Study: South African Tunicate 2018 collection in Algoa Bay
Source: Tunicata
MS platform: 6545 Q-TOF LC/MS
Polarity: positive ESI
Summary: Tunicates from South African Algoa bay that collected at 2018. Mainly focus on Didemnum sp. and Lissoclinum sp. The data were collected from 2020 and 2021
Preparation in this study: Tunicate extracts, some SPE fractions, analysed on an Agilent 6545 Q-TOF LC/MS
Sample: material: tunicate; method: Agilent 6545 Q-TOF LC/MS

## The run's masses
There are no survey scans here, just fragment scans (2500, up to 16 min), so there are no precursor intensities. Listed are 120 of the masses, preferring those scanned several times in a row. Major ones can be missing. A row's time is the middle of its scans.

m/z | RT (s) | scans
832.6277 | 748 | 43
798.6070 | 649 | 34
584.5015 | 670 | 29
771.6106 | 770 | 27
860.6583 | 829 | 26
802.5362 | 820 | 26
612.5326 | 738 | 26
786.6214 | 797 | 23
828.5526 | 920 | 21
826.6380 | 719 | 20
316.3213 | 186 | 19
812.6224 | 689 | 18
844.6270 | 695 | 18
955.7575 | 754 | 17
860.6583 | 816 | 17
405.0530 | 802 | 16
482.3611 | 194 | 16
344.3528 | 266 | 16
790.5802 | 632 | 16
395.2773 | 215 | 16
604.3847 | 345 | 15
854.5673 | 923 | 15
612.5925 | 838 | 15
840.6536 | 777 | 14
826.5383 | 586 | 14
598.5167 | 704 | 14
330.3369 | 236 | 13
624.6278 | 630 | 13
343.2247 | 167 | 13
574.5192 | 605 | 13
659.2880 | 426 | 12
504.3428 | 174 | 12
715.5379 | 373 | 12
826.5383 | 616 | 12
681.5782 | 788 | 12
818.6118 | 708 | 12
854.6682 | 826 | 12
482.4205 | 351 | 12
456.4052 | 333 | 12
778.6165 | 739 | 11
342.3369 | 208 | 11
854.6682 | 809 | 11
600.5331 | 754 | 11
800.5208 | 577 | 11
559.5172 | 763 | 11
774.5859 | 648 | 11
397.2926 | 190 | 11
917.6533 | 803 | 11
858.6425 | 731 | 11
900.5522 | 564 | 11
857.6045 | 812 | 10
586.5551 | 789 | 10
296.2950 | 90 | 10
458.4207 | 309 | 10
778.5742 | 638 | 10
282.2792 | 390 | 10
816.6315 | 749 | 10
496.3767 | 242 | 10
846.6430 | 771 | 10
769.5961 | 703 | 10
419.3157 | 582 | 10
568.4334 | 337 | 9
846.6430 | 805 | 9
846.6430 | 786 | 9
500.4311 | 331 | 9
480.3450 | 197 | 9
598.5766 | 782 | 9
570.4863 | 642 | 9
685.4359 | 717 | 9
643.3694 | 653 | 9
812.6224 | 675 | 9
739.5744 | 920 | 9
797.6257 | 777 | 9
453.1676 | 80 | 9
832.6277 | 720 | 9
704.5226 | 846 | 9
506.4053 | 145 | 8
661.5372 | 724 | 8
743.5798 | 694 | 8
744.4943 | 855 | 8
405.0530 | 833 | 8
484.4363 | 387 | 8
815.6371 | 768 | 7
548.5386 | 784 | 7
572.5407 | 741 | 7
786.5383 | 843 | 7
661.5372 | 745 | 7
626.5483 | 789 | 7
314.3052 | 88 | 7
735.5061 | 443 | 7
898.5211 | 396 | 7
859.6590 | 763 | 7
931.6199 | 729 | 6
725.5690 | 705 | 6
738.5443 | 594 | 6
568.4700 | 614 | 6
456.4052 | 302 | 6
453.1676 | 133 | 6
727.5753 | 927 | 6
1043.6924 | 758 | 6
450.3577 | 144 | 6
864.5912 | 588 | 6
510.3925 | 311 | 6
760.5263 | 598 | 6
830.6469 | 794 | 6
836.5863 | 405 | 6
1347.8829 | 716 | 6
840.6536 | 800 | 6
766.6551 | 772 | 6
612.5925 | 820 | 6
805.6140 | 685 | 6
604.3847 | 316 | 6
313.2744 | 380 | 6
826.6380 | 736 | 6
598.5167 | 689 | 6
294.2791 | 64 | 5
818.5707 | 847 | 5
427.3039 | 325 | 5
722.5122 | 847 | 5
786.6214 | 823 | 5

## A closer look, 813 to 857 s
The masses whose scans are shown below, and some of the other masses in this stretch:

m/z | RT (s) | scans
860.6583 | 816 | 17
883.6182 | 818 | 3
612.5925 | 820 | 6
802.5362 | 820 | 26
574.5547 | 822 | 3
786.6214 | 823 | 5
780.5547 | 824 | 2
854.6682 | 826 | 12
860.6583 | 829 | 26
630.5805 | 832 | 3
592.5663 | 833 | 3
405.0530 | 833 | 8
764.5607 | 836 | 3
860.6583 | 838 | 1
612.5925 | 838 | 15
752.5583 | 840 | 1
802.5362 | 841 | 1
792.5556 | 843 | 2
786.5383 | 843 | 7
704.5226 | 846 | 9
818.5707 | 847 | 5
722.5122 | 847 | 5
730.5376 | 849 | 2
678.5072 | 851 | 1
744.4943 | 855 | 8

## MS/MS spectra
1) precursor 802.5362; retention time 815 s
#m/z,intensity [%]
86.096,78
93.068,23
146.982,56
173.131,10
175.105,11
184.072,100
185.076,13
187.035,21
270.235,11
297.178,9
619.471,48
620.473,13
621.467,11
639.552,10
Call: Composition C44H78NNaO8P+; not identified further. Estimated probability 0.97. Likely class: Glycerophospholipids.
Fragment ions: 86.096 C5H12N+; 146.982 C2H5NaO4P+

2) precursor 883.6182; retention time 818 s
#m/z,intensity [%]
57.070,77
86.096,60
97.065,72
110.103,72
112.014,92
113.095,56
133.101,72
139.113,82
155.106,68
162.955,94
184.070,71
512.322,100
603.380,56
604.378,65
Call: Ion formula probably C48H88N2O10P+. Estimated probability 0.65.
Fragment ions: 57.070 C4H9+; 86.096 C5H12N+; 97.065 C6H9O+; 133.101 C10H13+; 139.113 C9H15O+; 155.106 C9H15O2+; 603.380 C30H56N2O8P+

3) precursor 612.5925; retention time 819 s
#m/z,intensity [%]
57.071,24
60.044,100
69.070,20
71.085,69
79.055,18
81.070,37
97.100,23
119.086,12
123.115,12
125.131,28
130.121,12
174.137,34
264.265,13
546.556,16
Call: Composition C38H78NO4+; not identified further. Estimated probability 0.95.
Fragment ions: 57.071 C4H9+; 69.070 C5H9+; 71.085 C5H11+; 81.070 C6H9+; 119.086 C9H11+

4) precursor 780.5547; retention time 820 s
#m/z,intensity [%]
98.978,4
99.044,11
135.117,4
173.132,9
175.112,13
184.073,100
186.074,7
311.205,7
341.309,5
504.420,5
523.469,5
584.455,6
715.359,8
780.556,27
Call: Level 3: PC 36:5 | C44H78NO8P | [M+H]+.
Fragment ions: 99.044 C5H7O2+; 135.117 C10H15+; 173.132 C13H17+; 175.112 C12H15O+; 504.420 C28H59NO4P+; 523.469 C33H63O4+; 780.556 precursor

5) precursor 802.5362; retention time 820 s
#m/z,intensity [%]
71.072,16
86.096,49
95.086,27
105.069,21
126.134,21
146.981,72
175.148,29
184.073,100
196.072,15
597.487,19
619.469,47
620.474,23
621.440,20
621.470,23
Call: Comes out with scan 4, and the two masses fit one molecule, C44H78NO8P, as [M+H]+ there and [M+Na]+ here. That would make the ion C44H78NNaO8P+.
Fragment ions: 86.096 C5H12N+; 95.086 C7H11+; 146.981 C2H5NaO4P+; 175.148 C13H19+; 621.440 C38H63NaO3P+

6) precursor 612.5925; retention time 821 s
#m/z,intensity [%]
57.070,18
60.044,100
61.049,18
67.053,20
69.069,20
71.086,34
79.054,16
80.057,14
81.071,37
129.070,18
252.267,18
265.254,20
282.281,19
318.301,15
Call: Composition C38H78NO4+; not identified further. Estimated probability 0.96.
Fragment ions: 57.070 C4H9+; 71.086 C5H11+; 79.054 C6H7+; 129.070 C10H9+; 252.267 C17H34N+; 318.301 C18H40NO3+

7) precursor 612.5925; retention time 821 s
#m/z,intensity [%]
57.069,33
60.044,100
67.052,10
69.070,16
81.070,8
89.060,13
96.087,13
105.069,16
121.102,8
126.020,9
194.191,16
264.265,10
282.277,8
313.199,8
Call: Ion C38H78NO4+, likely [M+H]+ of C38H77NO4; structure open. Estimated probability 0.94.
Fragment ions: 57.069 C4H9+; 60.044 C2H6NO+; 69.070 C5H9+; 81.070 C6H9+; 105.069 C8H9+; 194.191 C13H24N+

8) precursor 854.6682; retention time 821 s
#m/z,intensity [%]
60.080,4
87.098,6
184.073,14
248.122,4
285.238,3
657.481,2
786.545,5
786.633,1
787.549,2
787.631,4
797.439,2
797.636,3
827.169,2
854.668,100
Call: Formula only (level 4): ion C49H93NO8P+; adduct uncertain.
Fragment ions: 60.080 C3H10N+; 657.481 C37H70O7P+; 786.633 C45H89NO7P+; 854.668 precursor

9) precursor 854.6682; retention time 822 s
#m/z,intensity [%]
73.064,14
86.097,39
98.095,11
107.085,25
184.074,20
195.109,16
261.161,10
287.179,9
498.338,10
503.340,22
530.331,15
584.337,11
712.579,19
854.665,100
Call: The ion is best explained as C49H93NO8P+.
Fragment ions: 73.064 C4H9O+; 86.097 C5H12N+; 107.085 C8H11+; 261.161 C13H26O3P+; 287.179 C22H23+; 854.665 precursor

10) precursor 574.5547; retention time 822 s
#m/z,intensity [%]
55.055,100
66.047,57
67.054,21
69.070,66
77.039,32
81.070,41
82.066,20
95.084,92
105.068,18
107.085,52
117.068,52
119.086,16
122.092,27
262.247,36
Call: Composition C38H72NO2+; not identified further. Estimated probability 0.96.
Fragment ions: 55.055 C4H7+; 67.054 C5H7+; 69.070 C5H9+; 77.039 C6H5+; 81.070 C6H9+; 107.085 C8H11+; 119.086 C9H11+

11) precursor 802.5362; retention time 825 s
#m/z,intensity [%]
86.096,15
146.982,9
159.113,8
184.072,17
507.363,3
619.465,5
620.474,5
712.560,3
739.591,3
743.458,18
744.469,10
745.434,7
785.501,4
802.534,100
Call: Comes out with scan 4, and the two masses fit one molecule, C44H78NO8P, as [M+H]+ there and [M+Na]+ here. The ion is then C44H78NNaO8P+.
Fragment ions: 86.096 C5H12N+; 146.982 C2H5NaO4P+; 620.474 C35H68NNaO4P+; 743.458 C41H69NaO8P+; 744.469 C41H70NaO8P+•; 802.534 precursor

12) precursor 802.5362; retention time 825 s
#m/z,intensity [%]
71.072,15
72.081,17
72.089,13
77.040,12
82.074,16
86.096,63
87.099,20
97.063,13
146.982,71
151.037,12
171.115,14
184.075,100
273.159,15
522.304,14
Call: Comes out with scan 4, and the two masses fit one molecule, C44H78NO8P, as [M+H]+ there and [M+Na]+ here. The ion is then C44H78NNaO8P+.
Fragment ions: 72.081 C4H10N+; 86.096 C5H12N+; 97.063 C4H10NaO+; 146.982 C2H5NaO4P+; 151.037 C6H8NaO3+; 273.159 C12H27NaO3P+

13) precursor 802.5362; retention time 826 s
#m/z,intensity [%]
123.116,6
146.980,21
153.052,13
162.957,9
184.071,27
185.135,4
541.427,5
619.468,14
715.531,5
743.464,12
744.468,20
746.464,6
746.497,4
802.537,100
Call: Elutes with scan 4, and the two masses fit one molecule, C44H78NO8P, as [M+H]+ there and [M+Na]+ here. That would make the ion C44H78NNaO8P+.
Fragment ions: 123.116 C9H15+; 153.052 C6H10NaO3+; 541.427 C35H57O4+; 743.464 C41H69NaO8P+; 744.468 C41H70NaO8P+•; 802.537 precursor

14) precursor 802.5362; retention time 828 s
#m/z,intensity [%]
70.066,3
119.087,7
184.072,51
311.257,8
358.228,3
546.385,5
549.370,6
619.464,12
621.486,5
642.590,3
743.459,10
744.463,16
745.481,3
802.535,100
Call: Comes out with scan 4, and together they fit one molecule, C44H78NO8P, as [M+H]+ there and [M+Na]+ here. That would make the ion C44H78NNaO8P+.
Fragment ions: 743.459 C41H69NaO8P+; 802.535 precursor

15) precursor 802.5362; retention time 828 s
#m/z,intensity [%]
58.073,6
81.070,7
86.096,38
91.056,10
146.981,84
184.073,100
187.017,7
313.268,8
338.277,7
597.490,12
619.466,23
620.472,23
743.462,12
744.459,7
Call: Elutes with scan 4, and together they fit one molecule, C44H78NO8P, as [M+H]+ there and [M+Na]+ here. The ion is then C44H78NNaO8P+.
Fragment ions: 81.070 C6H9+; 86.096 C5H12N+; 146.981 C2H5NaO4P+; 743.462 C41H69NaO8P+; 744.459 C40H68NNaO8P+

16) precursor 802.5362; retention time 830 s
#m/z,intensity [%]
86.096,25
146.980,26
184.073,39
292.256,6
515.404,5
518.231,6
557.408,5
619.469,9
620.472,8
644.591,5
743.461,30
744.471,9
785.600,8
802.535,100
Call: Appears at about the same time as scan 4, and together they fit one molecule, C44H78NO8P, as [M+H]+ there and [M+Na]+ here. The ion is then C44H78NNaO8P+.
Fragment ions: 86.096 C5H12N+; 515.404 C31H56NaO4+; 743.461 C41H69NaO8P+; 744.471 C41H70NaO8P+•; 802.535 precursor

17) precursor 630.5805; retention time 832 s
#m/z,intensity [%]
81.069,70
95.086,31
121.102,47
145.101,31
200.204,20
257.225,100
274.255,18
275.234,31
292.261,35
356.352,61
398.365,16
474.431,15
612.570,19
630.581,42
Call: Formula only (level 4): C41H75NO3, [M+H]+.
Fragment ions: 81.069 C6H9+; 95.086 C7H11+; 121.102 C9H13+; 145.101 C11H13+; 257.225 C19H29+; 356.352 C22H46NO2+; 474.431 C31H56NO2+; 612.570 C41H74NO2+; 630.581 precursor

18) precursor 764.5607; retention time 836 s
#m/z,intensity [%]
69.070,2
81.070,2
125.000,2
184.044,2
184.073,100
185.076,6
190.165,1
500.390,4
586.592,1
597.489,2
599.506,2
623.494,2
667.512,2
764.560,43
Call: ether phosphatidylcholine; PC O-36:6; C44H78NO7P; [M+H]+. Only the total of carbons and double bonds is known.

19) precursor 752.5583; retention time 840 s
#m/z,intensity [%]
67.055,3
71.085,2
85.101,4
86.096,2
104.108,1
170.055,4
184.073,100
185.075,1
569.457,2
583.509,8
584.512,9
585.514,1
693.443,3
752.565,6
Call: Ion formula probably C43H79NO7P+. Estimated probability 0.76.
Fragment ions: 85.101 C6H13+; 583.509 C39H67O3+; 752.565 precursor

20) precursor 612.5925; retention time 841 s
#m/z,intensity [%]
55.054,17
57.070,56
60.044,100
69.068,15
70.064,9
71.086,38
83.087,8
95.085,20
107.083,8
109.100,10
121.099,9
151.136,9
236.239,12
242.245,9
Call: Lipid Cer 38:0;O3 (C38H77NO4, [M+H]+); chains and positions are not fixed. Estimated probability 0.92.
Fragment ions: 55.054 C4H7+; 57.070 C4H9+; 60.044 C2H6NO+; 70.064 C4H8N+; 71.086 C5H11+; 95.085 C7H11+; 109.100 C8H13+

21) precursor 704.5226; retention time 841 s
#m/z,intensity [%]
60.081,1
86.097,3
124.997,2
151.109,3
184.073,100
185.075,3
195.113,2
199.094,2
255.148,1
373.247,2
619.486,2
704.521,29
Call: Level 3: PC 30:1 | C38H74NO8P | [M+H]+.

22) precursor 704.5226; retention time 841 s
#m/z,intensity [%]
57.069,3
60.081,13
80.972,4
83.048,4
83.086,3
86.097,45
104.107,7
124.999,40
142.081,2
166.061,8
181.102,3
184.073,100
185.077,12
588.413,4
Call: [M+H]+ of PC 30:1, C38H74NO8P (rule-based lipid annotation).
Fragment ions: 60.081 C3H10N+; 86.097 C5H12N+; 104.107 C5H14NO+; 124.999 C2H6O4P+

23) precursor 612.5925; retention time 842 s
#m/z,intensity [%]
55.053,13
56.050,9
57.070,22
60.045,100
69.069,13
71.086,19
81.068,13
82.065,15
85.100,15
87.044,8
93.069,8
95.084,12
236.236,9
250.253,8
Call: Lipid Cer 38:0;O3 (C38H77NO4, [M+H]+); chains and positions are not fixed. Estimated probability 0.94.
Fragment ions: 55.053 C4H7+; 56.050 C3H6N+; 57.070 C4H9+; 60.045 C2H6NO+; 69.069 C5H9+; 71.086 C5H11+; 82.065 C5H8N+; 85.100 C6H13+; 87.044 C4H7O2+; 250.253 C17H32N+

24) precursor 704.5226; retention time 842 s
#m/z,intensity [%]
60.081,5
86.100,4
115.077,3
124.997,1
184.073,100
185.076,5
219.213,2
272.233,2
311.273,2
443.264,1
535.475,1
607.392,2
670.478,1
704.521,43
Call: [M+H]+ of PC 30:1, C38H74NO8P (rule-based lipid annotation).
Fragment ions: 60.081 C3H10N+; 704.521 precursor

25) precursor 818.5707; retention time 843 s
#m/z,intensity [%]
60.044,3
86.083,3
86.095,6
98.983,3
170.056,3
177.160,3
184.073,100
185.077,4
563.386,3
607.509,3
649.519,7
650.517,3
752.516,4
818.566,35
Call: Composition C47H81NO8P+; not identified further. Estimated probability 0.94. Likely class: Glycerophospholipids.
Fragment ions: 86.095 C5H12N+; 818.566 precursor

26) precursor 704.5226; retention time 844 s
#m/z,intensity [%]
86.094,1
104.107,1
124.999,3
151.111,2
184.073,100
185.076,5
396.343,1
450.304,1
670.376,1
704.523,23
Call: PC 30:1, C38H74NO8P, [M+H]+; phosphatidylcholine by its class-specific fragments. Only the total of carbons and double bonds is known.

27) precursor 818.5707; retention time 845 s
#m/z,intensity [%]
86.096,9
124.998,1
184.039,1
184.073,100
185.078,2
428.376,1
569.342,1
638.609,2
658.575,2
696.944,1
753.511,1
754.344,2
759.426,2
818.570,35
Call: Composition C47H81NO8P+; not identified further. Estimated probability 0.94. Likely class: Glycerophospholipids.
Fragment ions: 86.096 C5H12N+; 818.570 precursor

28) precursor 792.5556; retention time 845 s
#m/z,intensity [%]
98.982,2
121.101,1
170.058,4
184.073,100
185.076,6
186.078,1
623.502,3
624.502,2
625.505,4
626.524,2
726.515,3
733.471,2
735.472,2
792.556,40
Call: Composition C45H79NO8P+; not identified further. Estimated probability 0.97. Likely class: Glycerophospholipids.

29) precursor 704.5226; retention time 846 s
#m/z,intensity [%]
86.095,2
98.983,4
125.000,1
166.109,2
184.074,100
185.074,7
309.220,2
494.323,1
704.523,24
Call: Level 3: PC 30:1 | C38H74NO8P | [M+H]+.

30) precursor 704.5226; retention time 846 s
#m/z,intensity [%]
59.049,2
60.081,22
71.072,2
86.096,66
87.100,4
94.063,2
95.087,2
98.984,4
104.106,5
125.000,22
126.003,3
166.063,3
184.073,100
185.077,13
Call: Lipid: PC 30:1 (C38H74NO8P, [M+H]+).
Fragment ions: 60.081 C3H10N+; 86.096 C5H12N+; 98.984 H4O4P+; 125.000 C2H6O4P+

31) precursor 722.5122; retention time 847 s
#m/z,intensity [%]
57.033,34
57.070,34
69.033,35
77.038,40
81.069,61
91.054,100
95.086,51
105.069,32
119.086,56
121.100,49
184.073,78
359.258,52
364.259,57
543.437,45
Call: Composition C41H73NO7P+; not identified further. Estimated probability 0.99. Likely class: Glycerophospholipids.
Fragment ions: 57.033 C3H5O+; 57.070 C4H9+; 69.033 C4H5O+; 77.038 C6H5+; 81.069 C6H9+; 91.054 C7H7+; 95.086 C7H11+; 119.086 C9H11+; 121.100 C9H13+; 359.258 C23H35O3+; 364.259 C18H39NO4P+; 543.437 C35H59O4+

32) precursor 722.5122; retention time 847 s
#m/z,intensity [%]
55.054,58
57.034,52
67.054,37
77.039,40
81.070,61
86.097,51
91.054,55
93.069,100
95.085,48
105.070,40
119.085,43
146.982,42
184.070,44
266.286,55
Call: Composition C41H73NO7P+; not identified further. Estimated probability 0.91. Likely class: Glycerophospholipids.
Fragment ions: 55.054 C4H7+; 57.034 C3H5O+; 67.054 C5H7+; 77.039 C6H5+; 81.070 C6H9+; 86.097 C5H12N+; 91.054 C7H7+; 93.069 C7H9+; 95.085 C7H11+; 105.070 C8H9+; 119.085 C9H11+

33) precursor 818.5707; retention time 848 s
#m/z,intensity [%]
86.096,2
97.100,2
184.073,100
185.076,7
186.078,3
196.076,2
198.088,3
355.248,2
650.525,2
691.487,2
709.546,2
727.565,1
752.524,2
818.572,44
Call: Composition C47H81NO8P+; not identified further. Estimated probability 0.94. Likely class: Glycerophospholipids.

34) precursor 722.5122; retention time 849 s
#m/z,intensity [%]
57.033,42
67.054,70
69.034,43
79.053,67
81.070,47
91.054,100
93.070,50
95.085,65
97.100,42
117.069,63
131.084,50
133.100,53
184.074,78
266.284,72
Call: Composition C41H73NO7P+; not identified further. Estimated probability 1.00. Likely class: Glycerophospholipids.
Fragment ions: 57.033 C3H5O+; 67.054 C5H7+; 69.034 C4H5O+; 79.053 C6H7+; 81.070 C6H9+; 91.054 C7H7+; 93.070 C7H9+; 95.085 C7H11+; 97.100 C7H13+; 117.069 C9H9+; 133.100 C10H13+; 266.284 C18H36N+

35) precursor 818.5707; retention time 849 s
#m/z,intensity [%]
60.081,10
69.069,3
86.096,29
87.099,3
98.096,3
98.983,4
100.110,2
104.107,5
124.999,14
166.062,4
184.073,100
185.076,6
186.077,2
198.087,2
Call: Composition C47H81NO8P+; not identified further. Estimated probability 0.94. Likely class: Glycerophospholipids.
Fragment ions: 60.081 C3H10N+; 86.096 C5H12N+; 104.107 C5H14NO+; 124.999 C2H6O4P+; 166.062 C5H13NO3P+

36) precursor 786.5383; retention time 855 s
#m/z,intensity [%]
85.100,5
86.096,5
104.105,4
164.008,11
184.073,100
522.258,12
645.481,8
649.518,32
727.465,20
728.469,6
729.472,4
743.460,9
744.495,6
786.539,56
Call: Losses from the precursor: C3H9N to 727.465. By mass alone: 86.096 C5H12N+. Formula: undetermined. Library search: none.

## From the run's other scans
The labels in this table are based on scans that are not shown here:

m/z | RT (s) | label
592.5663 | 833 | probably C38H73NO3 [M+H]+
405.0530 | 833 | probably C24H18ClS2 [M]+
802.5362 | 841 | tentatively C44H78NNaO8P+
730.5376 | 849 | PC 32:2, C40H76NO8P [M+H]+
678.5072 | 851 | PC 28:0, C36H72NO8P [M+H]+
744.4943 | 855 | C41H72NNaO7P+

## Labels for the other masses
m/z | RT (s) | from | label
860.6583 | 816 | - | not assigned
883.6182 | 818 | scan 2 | tentatively C48H88N2O10P+
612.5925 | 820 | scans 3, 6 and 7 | probably C38H77NO4 [M+H]+
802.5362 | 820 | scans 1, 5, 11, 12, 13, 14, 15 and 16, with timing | probably [M+Na]+ of the molecule that gives 780.5547 (PC 36:5)
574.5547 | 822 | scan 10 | C38H72NO2+
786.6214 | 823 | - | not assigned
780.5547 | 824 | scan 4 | PC 36:5, C44H78NO8P [M+H]+
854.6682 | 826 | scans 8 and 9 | C49H93NO8P+
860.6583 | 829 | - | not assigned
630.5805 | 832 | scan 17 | probably C41H75NO3 [M+H]+
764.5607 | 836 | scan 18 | PC O-36:6, C44H78NO7P [M+H]+
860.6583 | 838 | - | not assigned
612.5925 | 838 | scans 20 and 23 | Cer 38:0;O3, C38H77NO4 [M+H]+
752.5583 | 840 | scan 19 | tentatively C43H79NO7P+
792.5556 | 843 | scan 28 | C45H79NO8P+
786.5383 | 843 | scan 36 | not assigned
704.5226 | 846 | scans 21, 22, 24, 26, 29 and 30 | PC 30:1, C38H74NO8P [M+H]+
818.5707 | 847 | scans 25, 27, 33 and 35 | C47H81NO8P+
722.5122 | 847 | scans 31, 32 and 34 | C41H73NO7P+

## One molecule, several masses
- At 824 s, 2 masses probably come from one molecule, PC 36:5 (C44H78NO8P): 780.5547 [M+H]+ and 802.5362 [M+Na]+.